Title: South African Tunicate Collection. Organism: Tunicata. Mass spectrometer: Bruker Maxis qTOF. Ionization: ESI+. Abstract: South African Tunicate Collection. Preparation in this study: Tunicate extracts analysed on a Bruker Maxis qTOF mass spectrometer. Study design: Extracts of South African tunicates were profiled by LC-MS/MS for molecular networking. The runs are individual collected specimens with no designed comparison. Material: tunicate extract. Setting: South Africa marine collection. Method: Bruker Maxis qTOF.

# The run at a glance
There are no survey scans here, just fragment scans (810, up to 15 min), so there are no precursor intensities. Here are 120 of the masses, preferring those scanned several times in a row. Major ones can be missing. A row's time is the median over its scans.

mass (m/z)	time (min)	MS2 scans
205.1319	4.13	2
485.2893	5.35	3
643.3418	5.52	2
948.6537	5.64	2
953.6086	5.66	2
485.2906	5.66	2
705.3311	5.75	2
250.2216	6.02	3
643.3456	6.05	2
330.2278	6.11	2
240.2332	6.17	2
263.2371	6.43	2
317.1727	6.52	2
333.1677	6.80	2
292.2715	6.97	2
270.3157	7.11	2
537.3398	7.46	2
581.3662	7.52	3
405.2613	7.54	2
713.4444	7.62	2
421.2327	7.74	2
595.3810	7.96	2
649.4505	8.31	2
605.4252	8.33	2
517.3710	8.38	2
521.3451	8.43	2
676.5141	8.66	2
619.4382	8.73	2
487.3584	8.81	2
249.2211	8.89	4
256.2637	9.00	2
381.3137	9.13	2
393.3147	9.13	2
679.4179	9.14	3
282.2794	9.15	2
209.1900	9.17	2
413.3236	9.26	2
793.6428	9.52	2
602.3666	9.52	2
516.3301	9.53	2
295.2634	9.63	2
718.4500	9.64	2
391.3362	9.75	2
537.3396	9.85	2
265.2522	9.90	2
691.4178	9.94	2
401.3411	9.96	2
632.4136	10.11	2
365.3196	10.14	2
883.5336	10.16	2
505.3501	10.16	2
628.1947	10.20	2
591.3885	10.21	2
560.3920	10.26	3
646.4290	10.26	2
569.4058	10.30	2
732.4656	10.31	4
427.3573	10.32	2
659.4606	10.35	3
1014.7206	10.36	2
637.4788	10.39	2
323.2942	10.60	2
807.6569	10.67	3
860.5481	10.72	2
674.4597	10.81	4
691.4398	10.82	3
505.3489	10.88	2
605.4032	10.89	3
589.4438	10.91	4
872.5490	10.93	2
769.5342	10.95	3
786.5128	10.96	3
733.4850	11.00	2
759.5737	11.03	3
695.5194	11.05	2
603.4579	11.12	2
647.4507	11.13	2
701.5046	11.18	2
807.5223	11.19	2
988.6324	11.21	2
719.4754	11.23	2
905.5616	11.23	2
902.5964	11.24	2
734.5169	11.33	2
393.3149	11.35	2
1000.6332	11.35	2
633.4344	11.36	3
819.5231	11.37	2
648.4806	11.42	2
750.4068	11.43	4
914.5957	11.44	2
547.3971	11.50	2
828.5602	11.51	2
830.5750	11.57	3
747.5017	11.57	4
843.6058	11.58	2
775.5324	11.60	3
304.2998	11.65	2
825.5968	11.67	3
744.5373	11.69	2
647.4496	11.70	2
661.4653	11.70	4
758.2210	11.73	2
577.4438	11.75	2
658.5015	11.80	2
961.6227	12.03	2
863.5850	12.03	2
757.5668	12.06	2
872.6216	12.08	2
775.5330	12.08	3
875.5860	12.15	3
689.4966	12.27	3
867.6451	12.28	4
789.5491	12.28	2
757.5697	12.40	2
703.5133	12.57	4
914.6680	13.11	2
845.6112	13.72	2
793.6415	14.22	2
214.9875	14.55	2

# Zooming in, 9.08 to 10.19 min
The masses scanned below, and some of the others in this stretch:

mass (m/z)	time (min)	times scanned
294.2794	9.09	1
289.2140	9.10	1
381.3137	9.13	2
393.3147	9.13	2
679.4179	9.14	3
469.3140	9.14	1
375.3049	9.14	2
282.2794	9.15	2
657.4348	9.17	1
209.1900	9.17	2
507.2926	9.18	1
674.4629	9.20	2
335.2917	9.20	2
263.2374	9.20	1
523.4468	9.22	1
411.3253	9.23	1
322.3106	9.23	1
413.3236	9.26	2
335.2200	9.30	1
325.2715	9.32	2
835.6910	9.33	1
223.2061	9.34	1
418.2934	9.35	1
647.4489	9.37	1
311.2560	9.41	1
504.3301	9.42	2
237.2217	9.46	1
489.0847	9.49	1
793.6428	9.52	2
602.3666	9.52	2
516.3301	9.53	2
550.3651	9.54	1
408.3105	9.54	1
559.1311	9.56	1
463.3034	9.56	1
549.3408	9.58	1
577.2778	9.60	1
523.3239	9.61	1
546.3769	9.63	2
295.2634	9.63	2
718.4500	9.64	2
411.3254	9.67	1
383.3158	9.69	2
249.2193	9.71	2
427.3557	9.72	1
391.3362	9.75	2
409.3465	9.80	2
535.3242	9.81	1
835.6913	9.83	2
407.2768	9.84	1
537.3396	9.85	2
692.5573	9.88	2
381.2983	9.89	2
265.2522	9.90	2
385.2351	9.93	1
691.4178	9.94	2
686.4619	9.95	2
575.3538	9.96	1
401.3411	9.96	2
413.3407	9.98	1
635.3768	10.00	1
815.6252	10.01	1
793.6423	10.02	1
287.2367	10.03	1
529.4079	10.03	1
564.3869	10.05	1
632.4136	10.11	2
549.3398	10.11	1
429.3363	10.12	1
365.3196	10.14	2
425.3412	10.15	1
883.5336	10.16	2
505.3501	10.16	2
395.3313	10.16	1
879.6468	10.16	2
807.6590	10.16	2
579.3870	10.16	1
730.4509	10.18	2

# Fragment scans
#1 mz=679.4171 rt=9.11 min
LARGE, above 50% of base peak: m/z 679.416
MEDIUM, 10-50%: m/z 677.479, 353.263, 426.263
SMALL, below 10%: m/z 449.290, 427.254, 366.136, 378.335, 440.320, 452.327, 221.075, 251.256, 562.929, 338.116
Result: Best ion formula, uncertain: C39H60NaO8+. This scan alone may not settle the call.

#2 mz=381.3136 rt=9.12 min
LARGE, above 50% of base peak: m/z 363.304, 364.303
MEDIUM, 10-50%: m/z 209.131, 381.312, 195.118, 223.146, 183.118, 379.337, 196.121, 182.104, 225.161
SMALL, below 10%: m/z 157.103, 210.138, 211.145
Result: Best ion formula, uncertain: C27H41O+. This scan alone may not settle the call.

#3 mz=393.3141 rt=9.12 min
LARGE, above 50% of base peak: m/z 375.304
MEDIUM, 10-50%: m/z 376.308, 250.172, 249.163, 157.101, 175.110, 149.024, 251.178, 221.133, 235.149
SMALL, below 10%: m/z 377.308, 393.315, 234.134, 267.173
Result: Composition C28H41O+; not identified further. Confidence 0.95.

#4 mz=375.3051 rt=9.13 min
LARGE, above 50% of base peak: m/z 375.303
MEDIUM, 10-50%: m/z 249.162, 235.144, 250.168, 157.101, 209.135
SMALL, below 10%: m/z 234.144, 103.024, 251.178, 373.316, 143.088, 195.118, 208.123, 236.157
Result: Composition C28H39+; not identified further. Another ion of the same compound would help confirm this.

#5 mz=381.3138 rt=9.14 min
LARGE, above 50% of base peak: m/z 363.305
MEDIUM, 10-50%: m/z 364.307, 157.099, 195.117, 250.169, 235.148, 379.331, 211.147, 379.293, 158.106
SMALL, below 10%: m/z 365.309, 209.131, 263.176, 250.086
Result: Best ion formula, uncertain: C27H41O+. This scan alone may not settle the call. Confidence 0.73.
Ranked candidates for C27H40O [M+H]+:
- CC(=CCCC(C)C1CCC2C3=CC=C4CCCCC4(C)C3=CCC21C)CO, p=9%
- CC(C)CC=CC(C)C1CCC2C3=CC=C4CC(O)CCC4(C)C3=CCC21C, p=6%
- CC(CO)CC=CC(C)C1CCC2C3=CC=C4CCCCC4(C)C3=CCC21C, p=5%
- CCC(C)C=CC(C)C1CCC2C3=CC=C4CC(O)CCC4(C)C3=CCC21C, p=4%
- something else, p=76%

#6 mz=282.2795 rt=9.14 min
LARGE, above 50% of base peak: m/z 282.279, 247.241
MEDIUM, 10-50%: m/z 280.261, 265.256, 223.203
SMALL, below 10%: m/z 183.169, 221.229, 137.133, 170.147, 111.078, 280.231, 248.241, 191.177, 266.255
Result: A weak lead: FA 18:1 amide, C18H35NO, [M+H]+.

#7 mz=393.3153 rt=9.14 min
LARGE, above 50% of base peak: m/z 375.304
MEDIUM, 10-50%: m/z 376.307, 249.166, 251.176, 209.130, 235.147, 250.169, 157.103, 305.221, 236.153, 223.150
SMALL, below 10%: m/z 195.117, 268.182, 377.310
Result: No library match. Tentative formulas, best first: C28H41O+ 0.92. Losses from the precursor: H2O to 375.304.

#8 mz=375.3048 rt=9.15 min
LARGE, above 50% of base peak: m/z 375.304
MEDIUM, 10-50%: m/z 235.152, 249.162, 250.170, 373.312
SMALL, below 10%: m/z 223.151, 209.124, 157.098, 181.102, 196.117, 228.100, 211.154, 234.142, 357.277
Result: Composition C28H39+; not identified further. Another ion of the same compound would help confirm this.

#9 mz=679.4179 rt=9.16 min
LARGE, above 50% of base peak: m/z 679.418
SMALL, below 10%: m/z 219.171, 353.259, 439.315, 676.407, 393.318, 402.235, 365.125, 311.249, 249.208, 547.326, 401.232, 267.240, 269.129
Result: Likely formula C39H60O8 ([M+Na]+, ion C39H60NaO8+). Confidence 0.74.
Ranked candidates for C39H60O8 [M+Na]+:
- CC(C)(C)c1cc(CCC(=O)OCC(CO)(CO)COC(=O)CCc2cc(C(C)(C)C)c(O)c(C(C)(C)C)c2)cc(C(C)(C)C)c1O, p=44%
- something else, p=56%

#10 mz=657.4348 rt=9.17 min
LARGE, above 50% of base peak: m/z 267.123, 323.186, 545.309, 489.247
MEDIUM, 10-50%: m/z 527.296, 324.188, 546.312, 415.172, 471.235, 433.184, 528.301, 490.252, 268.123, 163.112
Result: Elutes with scan 9, and the two masses fit one molecule, C39H60O8, as [M+Na]+ there and [M+H]+ here. [M+H]+ of C39H60O8; best candidate, uncertain: CC(C)(C)c1cc(CCC(=O)OCC(CO)(CO)COC(=O)CCc2cc(C(C)(C)C)c(O)c(C(C)(C)C)c2)cc(C(C)(C)C)c1O. Confidence 0.57.
Ranked candidates for C39H60O8 [M+H]+:
- CC(C)(C)c1cc(CCC(=O)OCC(CO)(CO)COC(=O)CCc2cc(C(C)(C)C)c(O)c(C(C)(C)C)c2)cc(C(C)(C)C)c1O, p=57%
- CC(C)(C)c1cc(CCC(=O)OCC(C)(COC(=O)CCc2cc(C(C)(C)C)c(O)c(C(C)(C)C)c2)C(O)O)cc(C(C)(C)C)c1O, p=4%
- something else, p=39%

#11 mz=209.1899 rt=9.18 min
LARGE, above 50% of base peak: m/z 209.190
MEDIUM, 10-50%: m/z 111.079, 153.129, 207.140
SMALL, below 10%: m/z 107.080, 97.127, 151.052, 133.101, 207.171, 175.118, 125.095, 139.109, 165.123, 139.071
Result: Best ion formula, uncertain: C14H25O+.

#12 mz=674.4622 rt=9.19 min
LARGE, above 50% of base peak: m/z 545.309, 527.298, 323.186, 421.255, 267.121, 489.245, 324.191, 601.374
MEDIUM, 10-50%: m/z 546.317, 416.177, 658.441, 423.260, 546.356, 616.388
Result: Elutes with scan 10, and together they fit one molecule, C39H60O8, as [M+H]+ there and [M+NH4]+ here. So this ion is probably C39H64NO8+.

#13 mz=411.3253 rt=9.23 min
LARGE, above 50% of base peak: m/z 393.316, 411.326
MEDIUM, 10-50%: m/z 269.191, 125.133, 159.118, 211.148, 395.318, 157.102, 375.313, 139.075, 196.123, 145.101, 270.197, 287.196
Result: Composition C28H43O2+; not identified further. Confidence 0.93. Class: Steroids and steroid derivatives.

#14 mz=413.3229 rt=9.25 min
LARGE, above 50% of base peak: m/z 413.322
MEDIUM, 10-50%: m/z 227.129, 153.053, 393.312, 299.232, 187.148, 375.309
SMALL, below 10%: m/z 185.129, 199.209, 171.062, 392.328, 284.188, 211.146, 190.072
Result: Best ion formula, uncertain: C28H43O2+. The selected precursor is its M+2 isotope peak.

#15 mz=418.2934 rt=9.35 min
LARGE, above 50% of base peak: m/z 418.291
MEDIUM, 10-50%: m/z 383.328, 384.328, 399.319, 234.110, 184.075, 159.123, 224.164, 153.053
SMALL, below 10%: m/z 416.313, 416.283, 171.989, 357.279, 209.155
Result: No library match. No confident formula.

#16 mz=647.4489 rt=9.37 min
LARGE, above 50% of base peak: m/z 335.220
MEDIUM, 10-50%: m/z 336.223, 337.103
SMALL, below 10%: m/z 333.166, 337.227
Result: Composition C36H64NaO8+; not identified further. Confidence 0.98.

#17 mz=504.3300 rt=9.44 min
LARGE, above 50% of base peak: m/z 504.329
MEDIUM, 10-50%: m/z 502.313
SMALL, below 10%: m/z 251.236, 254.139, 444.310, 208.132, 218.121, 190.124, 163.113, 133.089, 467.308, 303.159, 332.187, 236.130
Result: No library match. No confident formula. Losses from the precursor: C2H4O2 to 444.310. By mass alone: 163.113 C11H15O+.

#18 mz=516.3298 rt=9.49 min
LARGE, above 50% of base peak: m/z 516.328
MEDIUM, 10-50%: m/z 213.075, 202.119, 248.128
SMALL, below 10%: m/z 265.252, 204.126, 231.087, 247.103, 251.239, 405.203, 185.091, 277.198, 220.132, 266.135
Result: Likely formula C28H47NO6 ([M+Na]+, ion C28H47NNaO6+). This scan alone may not settle the call. Confidence 0.84.

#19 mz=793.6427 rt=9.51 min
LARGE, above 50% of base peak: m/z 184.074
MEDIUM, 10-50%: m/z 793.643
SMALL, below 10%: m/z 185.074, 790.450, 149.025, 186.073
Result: Likely formula C43H86NO8P ([M+NH4]+, ion C43H90N2O8P+). Confidence 0.88.

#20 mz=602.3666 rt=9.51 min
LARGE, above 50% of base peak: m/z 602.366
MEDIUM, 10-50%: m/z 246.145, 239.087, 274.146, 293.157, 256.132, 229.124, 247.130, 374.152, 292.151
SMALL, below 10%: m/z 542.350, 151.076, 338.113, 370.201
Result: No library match. No confident formula. Losses from the precursor: C2H4O2 to 542.350.

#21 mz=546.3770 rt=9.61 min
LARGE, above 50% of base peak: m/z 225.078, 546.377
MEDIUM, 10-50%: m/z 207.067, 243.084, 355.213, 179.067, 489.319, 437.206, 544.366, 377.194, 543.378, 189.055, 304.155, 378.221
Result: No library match. No confident formula.

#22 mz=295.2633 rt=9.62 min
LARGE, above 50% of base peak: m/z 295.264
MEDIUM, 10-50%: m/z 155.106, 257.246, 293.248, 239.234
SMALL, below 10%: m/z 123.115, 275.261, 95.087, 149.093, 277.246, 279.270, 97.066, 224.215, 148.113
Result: Likely formula C19H34O2 ([M+H]+, ion C19H35O2+). Confidence 0.83.
Ranked candidates for C19H34O2 [M+H]+:
- Sterculic acid, CCCCCCCCC1=C(CCCCCCCC(=O)O)C1, p=7%
- something else, p=93%

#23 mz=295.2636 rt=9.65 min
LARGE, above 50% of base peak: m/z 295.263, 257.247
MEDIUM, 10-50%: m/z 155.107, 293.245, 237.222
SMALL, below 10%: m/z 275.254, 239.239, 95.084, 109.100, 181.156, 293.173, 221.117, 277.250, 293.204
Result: Composition C19H35O2+; not identified further. Confidence 0.96.

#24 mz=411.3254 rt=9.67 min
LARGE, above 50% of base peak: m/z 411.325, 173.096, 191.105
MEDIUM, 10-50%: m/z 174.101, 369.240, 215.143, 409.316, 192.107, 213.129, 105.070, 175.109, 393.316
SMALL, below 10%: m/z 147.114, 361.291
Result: Composition C28H43O2+; not identified further.

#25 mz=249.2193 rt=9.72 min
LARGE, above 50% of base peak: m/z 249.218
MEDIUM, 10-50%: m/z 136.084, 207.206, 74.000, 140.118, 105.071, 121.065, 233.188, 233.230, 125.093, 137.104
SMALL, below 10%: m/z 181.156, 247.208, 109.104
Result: Best ion formula, uncertain: C15H30NaO+. Another ion of the same compound would help confirm this.

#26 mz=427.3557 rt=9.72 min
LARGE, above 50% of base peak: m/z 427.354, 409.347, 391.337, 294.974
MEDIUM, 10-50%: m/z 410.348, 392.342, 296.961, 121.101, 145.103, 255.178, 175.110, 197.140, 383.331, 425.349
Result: Composition C29H47O2+; not identified further.

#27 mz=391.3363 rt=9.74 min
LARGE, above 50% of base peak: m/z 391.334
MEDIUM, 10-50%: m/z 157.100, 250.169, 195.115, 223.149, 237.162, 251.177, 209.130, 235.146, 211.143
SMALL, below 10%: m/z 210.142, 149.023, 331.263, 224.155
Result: Composition C29H43+; not identified further. Another ion of the same compound would help confirm this.

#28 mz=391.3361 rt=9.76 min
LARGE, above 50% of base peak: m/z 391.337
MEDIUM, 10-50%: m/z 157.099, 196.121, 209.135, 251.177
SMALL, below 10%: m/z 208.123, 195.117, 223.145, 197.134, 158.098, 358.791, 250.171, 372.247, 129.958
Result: Composition C29H43+; not identified further. Another ion of the same compound would help confirm this.

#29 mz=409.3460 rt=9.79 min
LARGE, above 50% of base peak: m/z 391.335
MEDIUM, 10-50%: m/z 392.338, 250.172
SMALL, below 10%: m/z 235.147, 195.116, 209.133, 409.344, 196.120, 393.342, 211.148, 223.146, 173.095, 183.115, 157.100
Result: Composition C29H45O+; not identified further. Confidence 0.97.

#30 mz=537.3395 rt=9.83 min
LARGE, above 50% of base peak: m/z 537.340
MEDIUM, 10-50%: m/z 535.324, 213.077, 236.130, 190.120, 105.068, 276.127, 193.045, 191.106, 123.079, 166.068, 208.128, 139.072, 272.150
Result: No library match. No confident formula.

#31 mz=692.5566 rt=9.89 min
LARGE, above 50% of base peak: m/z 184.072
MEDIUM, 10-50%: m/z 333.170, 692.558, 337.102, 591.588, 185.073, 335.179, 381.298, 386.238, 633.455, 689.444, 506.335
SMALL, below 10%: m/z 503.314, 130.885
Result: Level 3: PC O-30:0 | C38H78NO7P | [M+H]+.

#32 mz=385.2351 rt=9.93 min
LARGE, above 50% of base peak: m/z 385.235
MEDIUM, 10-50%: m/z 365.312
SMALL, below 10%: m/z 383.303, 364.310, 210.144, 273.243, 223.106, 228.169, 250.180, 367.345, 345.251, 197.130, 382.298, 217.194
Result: Best ion formula, uncertain: C22H34NaO4+. Another ion of the same compound would help confirm this.

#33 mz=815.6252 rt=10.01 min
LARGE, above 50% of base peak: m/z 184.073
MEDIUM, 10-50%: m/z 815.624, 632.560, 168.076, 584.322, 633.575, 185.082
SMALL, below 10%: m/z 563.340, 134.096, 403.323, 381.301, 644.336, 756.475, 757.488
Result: Composition C43H89N2NaO8P+; not identified further. Another ion of the same compound would help confirm this. Confidence 0.90.

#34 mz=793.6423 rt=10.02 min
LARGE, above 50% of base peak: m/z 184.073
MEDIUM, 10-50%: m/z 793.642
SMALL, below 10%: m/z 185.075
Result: Likely formula C43H86NO8P ([M+NH4]+, ion C43H90N2O8P+). Confidence 0.92.

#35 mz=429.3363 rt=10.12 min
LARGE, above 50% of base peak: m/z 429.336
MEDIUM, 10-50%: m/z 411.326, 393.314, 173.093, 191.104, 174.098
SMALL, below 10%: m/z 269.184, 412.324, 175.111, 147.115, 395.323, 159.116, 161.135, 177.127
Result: Composition C28H45O3+; not identified further.

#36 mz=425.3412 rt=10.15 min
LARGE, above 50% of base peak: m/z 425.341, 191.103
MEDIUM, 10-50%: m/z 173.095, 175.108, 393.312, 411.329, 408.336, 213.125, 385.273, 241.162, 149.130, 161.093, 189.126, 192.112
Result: Composition C29H45O2+; not identified further.

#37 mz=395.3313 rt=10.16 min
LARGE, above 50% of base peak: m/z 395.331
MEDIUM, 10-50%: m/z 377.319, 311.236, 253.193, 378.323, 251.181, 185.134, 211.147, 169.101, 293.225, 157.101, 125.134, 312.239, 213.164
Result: Best ion formula, uncertain: C28H43O+. Confidence 0.83.
Ranked candidates for C28H42O [M+H]+:
- CC(C)=C(C)C=CC(C)C1CCC2C3=CC=C4CC(O)CCC4(C)C3CCC21C, p=5%
- CC(C)C(C)C=CC(C)C1CCC2C3=CC=C4CC(O)C=CC4(C)C3CCC21C, p=4%
- CC(C)=C(C)C=CC(C)C1CCC2C3=CC=C4CCCC(O)C4(C)C3CCC21C, p=4%
- C=C(C=CC(C)C1CCC2C3=CC=C4CCCC(O)C4(C)C3CCC21C)C(C)C, p=3%
- ergosta-5,7,22,24(28)-tetraen-3beta-ol, C=C(C=CC(C)C1CCC2C3=CC=C4CC(O)CCC4(C)C3CCC21C)C(C)C, p=3%
- something else, p=81%

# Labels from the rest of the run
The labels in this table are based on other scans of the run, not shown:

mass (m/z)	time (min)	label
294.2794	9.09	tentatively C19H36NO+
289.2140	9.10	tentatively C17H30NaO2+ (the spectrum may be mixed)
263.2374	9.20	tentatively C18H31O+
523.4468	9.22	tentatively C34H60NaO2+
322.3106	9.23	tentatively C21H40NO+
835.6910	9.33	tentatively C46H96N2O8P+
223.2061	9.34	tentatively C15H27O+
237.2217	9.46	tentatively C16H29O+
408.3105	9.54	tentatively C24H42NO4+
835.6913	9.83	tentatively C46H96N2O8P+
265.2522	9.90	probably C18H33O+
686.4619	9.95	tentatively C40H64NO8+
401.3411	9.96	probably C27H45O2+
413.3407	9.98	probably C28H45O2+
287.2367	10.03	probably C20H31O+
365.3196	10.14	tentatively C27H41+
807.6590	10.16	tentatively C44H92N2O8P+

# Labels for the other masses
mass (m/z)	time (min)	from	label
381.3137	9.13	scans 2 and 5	tentatively C27H41O+
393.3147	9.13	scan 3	C28H41O+
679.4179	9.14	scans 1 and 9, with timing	probably [M+Na]+ of the molecule that gives 657.4348 (C39H60O8), usually a lab contaminant
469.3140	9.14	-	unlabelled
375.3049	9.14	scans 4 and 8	probably C28H39+
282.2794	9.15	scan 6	tentatively FA 18:1 amide, C18H35NO [M+H]+, usually a lab contaminant
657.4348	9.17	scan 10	tentatively CC(C)(C)c1cc(CCC(=O)OCC(CO)(CO)COC(=O)CCc2cc(C(C)(C)C)c(O)c(C(C)(C)C)c2)cc(C(C)(C)C)c1O, C39H60O8 [M+H]+, usually a lab contaminant
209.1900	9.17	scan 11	tentatively C14H25O+
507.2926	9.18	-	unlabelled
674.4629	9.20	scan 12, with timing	probably [M+NH4]+ of the molecule that gives 657.4348 (C39H60O8), usually a lab contaminant
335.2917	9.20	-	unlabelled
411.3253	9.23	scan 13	C28H43O2+
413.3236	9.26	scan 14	perhaps an isotope peak of C28H43O2+
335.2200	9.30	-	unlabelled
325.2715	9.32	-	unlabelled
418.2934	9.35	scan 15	unlabelled
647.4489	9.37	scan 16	C36H64NaO8+
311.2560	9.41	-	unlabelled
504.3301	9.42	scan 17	unlabelled
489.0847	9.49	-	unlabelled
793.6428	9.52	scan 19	probably C43H86NO8P [M+NH4]+
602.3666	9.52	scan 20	unlabelled
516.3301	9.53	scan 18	probably C28H47NO6 [M+Na]+
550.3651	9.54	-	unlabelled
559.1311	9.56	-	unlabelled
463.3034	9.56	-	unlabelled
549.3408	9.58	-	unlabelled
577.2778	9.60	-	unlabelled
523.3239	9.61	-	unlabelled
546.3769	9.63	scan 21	unlabelled
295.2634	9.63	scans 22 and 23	probably C19H34O2 [M+H]+
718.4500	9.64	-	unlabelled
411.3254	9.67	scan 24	probably C28H43O2+
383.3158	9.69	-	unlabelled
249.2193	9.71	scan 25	tentatively C15H30NaO+
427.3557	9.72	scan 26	probably C29H47O2+
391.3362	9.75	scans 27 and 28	probably C29H43+
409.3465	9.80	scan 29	C29H45O+
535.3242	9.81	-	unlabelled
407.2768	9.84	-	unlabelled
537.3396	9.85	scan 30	unlabelled
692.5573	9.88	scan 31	PC O-30:0, C38H78NO7P [M+H]+
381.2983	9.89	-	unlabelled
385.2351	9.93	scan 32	tentatively C22H34NaO4+
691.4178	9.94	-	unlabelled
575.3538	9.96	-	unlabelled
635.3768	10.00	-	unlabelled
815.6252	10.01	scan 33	probably C43H89N2NaO8P+
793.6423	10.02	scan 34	probably C43H86NO8P [M+NH4]+
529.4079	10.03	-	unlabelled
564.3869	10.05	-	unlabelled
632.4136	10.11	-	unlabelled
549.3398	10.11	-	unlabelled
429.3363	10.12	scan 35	probably C28H45O3+
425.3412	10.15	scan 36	probably C29H45O2+
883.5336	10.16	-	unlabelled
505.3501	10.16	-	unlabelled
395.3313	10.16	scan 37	tentatively C28H43O+
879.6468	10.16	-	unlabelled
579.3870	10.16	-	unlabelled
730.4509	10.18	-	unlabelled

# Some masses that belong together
- At 9.17 min, 3 masses probably come from one molecule, tentatively CC(C)(C)c1cc(CCC(=O)OCC(CO)(CO)COC(=O)CCc2cc(C(C)(C)C)c(O)c(C(C)(C)C)c2)cc(C(C)(C)C)c1O (C39H60O8), usually a lab contaminant: 657.4348 [M+H]+, 679.4179 [M+Na]+ and 674.4629 [M+NH4]+.